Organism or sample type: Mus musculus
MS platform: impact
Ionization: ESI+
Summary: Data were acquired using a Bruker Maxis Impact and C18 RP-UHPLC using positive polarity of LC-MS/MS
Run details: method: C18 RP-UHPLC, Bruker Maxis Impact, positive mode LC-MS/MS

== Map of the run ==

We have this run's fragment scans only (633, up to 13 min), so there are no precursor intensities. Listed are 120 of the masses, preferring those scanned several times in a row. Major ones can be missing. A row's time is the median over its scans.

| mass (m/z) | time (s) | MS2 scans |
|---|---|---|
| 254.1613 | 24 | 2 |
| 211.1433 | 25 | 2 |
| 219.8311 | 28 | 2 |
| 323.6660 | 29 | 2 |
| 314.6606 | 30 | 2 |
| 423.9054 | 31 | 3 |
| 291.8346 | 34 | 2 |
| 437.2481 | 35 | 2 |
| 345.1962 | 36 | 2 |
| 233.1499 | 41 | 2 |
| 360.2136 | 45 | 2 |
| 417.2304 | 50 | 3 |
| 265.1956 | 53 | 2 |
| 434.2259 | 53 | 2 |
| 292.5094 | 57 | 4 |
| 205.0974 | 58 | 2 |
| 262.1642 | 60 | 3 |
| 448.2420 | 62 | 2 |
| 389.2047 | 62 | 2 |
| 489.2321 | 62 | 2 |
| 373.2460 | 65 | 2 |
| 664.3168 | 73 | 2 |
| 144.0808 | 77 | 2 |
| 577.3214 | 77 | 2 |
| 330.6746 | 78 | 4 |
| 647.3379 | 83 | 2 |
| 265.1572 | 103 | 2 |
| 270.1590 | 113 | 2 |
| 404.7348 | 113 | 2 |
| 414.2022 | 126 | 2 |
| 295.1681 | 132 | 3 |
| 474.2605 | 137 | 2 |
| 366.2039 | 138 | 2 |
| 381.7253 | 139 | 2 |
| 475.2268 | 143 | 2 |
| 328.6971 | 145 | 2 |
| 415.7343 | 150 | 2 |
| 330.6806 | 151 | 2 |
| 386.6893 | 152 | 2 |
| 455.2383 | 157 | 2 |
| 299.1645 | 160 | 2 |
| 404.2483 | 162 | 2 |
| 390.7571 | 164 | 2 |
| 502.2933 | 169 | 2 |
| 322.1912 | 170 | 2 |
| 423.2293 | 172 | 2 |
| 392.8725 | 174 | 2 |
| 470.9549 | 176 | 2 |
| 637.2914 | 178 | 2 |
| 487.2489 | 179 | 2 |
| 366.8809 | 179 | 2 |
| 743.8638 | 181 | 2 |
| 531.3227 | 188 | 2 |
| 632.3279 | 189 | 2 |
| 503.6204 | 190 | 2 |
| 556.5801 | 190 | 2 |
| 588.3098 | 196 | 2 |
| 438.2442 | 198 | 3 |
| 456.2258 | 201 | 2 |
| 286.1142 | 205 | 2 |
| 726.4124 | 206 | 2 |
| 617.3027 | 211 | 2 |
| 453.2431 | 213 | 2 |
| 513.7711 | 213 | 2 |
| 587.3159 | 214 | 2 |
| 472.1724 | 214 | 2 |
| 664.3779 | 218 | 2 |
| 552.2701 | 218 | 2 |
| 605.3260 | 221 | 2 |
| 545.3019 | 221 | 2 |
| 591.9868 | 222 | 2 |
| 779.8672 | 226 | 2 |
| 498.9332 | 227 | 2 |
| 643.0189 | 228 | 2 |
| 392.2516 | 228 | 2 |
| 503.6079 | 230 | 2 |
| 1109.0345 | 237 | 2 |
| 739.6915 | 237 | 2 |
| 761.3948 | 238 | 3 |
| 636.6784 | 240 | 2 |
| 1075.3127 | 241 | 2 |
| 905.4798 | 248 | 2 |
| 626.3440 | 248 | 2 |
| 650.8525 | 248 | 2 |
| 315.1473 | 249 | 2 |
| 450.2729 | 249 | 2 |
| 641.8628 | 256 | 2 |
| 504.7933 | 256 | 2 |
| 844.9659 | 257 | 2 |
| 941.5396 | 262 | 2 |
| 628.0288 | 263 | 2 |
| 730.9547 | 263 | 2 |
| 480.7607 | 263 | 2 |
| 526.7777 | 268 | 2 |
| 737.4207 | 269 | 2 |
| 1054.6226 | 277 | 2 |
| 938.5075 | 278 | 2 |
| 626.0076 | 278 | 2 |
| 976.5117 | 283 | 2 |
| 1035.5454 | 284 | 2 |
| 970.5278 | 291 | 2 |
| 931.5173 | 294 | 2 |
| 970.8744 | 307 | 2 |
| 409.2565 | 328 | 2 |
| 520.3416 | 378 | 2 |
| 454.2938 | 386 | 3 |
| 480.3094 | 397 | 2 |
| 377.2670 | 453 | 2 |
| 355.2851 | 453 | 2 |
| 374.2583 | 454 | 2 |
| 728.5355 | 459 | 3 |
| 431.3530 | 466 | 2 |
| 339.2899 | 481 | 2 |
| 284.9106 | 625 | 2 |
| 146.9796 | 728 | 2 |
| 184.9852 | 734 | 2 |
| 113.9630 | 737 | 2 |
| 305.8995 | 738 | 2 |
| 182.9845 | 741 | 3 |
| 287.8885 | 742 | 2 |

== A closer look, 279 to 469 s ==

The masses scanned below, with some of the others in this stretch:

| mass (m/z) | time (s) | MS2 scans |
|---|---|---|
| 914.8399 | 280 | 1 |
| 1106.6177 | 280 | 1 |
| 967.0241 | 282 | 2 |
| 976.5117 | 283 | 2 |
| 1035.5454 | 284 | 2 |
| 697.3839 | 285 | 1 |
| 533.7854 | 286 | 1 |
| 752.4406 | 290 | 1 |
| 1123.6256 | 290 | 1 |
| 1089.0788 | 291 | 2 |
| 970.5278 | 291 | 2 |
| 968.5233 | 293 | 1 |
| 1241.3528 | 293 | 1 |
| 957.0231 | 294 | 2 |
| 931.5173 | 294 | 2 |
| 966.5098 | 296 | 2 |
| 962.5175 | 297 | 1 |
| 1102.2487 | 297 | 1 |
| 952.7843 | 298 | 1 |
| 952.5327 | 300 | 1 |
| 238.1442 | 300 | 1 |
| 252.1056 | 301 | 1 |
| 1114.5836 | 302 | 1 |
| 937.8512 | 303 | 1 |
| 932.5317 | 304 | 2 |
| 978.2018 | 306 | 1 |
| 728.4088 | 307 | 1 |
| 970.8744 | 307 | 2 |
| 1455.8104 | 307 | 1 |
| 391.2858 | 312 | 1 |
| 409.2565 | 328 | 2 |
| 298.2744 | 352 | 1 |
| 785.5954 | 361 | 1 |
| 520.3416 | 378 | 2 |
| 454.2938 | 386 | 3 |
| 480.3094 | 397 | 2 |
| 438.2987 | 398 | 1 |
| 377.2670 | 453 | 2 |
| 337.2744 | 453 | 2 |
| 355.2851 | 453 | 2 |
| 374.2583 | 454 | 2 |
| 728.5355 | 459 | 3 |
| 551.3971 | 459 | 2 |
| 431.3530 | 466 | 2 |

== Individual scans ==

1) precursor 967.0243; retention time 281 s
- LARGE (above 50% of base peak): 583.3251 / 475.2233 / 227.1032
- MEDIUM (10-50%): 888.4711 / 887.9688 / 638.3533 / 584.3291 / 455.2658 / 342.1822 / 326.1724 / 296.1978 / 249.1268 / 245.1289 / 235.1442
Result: No annotation.

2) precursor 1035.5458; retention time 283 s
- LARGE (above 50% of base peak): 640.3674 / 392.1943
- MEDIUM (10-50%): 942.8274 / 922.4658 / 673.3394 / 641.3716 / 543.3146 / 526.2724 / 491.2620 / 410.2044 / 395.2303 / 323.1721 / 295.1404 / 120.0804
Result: By mass alone: 120.0804 C8H10N+.

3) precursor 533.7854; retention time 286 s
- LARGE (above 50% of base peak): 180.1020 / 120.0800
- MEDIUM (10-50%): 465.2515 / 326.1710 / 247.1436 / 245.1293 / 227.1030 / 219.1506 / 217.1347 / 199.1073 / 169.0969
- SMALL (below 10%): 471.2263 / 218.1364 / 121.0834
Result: By mass alone: 169.0969 C8H13N2O2+, 120.0800 C8H10N+.

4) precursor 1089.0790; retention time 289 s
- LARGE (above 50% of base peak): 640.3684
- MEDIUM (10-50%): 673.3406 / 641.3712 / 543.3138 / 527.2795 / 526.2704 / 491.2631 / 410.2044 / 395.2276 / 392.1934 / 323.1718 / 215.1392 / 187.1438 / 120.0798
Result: By mass alone: 120.0798 C8H10N+.

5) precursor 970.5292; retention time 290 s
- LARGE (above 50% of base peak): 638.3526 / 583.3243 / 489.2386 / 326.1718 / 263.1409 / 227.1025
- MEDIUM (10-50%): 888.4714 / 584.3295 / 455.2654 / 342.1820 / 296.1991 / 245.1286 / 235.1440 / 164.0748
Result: No confident match or formula.

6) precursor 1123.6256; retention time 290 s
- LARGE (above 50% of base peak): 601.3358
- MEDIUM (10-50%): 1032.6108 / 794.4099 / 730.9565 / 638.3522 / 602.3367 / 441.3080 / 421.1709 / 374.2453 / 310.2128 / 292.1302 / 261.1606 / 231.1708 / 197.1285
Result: Unknown.

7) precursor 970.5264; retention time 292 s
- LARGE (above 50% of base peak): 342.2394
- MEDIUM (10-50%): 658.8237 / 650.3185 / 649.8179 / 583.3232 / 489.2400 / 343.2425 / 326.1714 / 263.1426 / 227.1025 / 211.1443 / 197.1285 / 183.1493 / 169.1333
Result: By mass alone: 169.1333 C9H17N2O+.

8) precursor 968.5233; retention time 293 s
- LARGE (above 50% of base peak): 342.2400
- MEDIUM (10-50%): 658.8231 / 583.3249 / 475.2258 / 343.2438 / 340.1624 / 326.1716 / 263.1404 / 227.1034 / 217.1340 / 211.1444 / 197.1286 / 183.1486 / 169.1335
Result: By mass alone: 169.1335 C9H17N2O+.

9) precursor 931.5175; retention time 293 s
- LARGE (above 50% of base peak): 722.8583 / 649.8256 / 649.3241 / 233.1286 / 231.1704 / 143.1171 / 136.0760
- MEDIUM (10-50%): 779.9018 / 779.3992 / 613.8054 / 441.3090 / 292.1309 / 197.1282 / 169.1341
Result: By mass alone: 143.1171 C7H15N2O+.

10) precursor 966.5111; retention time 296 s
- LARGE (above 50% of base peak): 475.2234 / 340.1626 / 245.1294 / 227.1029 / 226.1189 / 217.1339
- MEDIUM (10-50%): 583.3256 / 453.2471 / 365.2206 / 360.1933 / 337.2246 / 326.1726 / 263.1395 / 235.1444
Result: No annotation.

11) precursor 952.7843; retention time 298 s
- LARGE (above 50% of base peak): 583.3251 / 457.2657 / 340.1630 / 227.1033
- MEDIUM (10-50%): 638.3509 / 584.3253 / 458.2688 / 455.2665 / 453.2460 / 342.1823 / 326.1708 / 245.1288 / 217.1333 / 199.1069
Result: Unassigned.

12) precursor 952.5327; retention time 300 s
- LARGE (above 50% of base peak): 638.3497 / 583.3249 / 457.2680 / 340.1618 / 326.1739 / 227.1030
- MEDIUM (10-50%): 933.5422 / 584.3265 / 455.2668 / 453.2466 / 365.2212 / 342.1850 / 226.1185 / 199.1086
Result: Not annotated.

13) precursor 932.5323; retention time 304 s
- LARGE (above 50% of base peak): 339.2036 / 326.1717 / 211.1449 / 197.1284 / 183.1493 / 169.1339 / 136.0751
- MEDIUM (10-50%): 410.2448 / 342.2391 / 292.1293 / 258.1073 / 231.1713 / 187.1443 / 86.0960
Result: By mass alone: 136.0751 C8H10NO+, 86.0960 C5H12N+.

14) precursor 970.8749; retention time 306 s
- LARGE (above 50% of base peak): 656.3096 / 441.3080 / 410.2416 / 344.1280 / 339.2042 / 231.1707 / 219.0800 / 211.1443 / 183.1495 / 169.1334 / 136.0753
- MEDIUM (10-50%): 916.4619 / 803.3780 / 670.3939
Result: By mass alone: 169.1334 C9H17N2O+, 136.0753 C8H10NO+.

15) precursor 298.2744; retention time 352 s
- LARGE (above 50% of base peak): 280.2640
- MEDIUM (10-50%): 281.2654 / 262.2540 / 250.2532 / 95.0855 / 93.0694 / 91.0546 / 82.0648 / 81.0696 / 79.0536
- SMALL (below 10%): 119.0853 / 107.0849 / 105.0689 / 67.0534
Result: The ion is C18H36NO2+.

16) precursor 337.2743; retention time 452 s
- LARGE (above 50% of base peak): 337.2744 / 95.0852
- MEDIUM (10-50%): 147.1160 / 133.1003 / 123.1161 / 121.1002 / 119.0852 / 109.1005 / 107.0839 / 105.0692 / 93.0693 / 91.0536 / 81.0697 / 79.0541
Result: Ranked ion formulas (unconfirmed): C21H37O3+ 0.80. If C21H37O3+: fragment formulas: 147.1160 C11H15+, 133.1003 C10H13+, 123.1161 C9H15+, 121.1002 C9H13+, 119.0852 C9H11+, 109.1005 C8H13+, 105.0692 C8H9+, 95.0852 C7H11+, 93.0693 C7H9+, 91.0536 C7H7+, 81.0697 C6H9+, 79.0541 C6H7+.

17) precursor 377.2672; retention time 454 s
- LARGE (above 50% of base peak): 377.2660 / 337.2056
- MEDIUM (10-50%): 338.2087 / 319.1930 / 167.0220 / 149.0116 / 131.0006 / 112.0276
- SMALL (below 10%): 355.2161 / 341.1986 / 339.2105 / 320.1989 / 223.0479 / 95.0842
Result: The ion is C21H38NaO4+. Another ion of the same compound would help confirm this. Much of the strong signal is not assigned to this ion.

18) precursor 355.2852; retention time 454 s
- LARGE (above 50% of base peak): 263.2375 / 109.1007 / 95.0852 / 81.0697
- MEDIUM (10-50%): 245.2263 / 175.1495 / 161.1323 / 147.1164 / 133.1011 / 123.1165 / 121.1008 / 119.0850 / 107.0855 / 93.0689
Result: Ion C21H39O4+, likely [M+H]+ of C21H38O4; structure open. Estimated probability 0.95.
Annotated peaks: 81.0697 C6H9+ | 93.0689 C7H9+ | 95.0852 C7H11+ | 107.0855 C8H11+ | 109.1007 C8H13+ | 119.0850 C9H11+ | 121.1008 C9H13+ | 123.1165 C9H15+ | 133.1011 C10H13+ | 147.1164 C11H15+ | 161.1323 C12H17+ | 245.2263 C18H29+

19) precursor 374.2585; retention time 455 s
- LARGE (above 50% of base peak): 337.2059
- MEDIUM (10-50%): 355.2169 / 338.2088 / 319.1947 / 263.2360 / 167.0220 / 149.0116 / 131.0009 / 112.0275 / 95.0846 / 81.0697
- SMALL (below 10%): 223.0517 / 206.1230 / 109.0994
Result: By mass alone: 95.0846 C7H11+, 81.0697 C6H9+.

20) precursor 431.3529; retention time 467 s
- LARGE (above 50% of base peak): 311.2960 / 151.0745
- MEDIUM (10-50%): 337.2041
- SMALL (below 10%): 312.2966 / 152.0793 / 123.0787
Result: Ion C28H47O3+, likely [M+H]+ of C28H46O3; structure open. A better scan would help confirm this. Estimated probability 0.79.
Annotated peaks: 151.0745 C9H11O2+
Chance of each structure for C28H46O3 [M+H]+: Cc1c(O)cc2c(c1C)OC(C)(C(=O)CCC(C)CCCC(C)CCCC(C)C)CC2 (in silico): 0.07 | Cc1c(O)cc2c(c1C)OC(C)(CCCC(C)CCCC(C)CCCC(C)C)CC2=O: 0.04 | something else: 0.89

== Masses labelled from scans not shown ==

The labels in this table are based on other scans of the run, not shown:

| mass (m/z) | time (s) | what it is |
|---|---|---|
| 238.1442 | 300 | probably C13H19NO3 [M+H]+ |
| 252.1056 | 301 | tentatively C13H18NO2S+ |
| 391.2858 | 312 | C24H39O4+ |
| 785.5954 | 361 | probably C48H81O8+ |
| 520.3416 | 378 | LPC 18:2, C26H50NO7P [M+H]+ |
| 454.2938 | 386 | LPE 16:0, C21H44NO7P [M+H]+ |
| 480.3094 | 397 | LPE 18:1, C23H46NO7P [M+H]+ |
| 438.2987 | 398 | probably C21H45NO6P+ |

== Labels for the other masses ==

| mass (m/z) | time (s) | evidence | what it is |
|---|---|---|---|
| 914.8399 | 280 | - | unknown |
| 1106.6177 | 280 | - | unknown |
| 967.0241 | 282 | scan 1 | unknown |
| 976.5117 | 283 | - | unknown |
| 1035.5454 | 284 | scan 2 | unknown |
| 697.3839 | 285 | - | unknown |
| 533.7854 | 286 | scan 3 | unknown |
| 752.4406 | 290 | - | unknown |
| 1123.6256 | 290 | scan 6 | unknown |
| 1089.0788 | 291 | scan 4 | unknown |
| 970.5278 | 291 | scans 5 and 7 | unknown |
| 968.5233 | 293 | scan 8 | unknown |
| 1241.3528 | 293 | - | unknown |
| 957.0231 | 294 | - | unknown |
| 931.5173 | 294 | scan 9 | unknown |
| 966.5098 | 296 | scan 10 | unknown |
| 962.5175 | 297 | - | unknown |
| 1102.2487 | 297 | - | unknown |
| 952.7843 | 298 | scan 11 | unknown |
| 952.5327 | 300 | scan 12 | unknown |
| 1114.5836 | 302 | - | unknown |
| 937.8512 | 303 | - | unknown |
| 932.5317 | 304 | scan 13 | unknown |
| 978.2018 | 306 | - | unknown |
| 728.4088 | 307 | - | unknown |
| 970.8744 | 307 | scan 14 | unknown |
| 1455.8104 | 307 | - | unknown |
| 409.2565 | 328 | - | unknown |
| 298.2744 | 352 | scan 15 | probably C18H36NO2+ |
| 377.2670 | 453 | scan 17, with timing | probably [M+Na]+ of the molecule that gives 355.2851 (C21H38O4) |
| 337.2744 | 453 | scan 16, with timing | probably [M+H-H2O]+ of the molecule that gives 355.2851 (C21H38O4) |
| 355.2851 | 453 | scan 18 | probably C21H38O4 [M+H]+ |
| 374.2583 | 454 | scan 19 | unknown |
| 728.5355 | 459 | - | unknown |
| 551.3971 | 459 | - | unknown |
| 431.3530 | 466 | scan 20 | probably C28H46O3 [M+H]+ |

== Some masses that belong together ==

- At 453 s, 3 masses probably come from one molecule, C21H38O4: 355.2851 [M+H]+, 377.2670 [M+Na]+ and 337.2744 [M+H-H2O]+.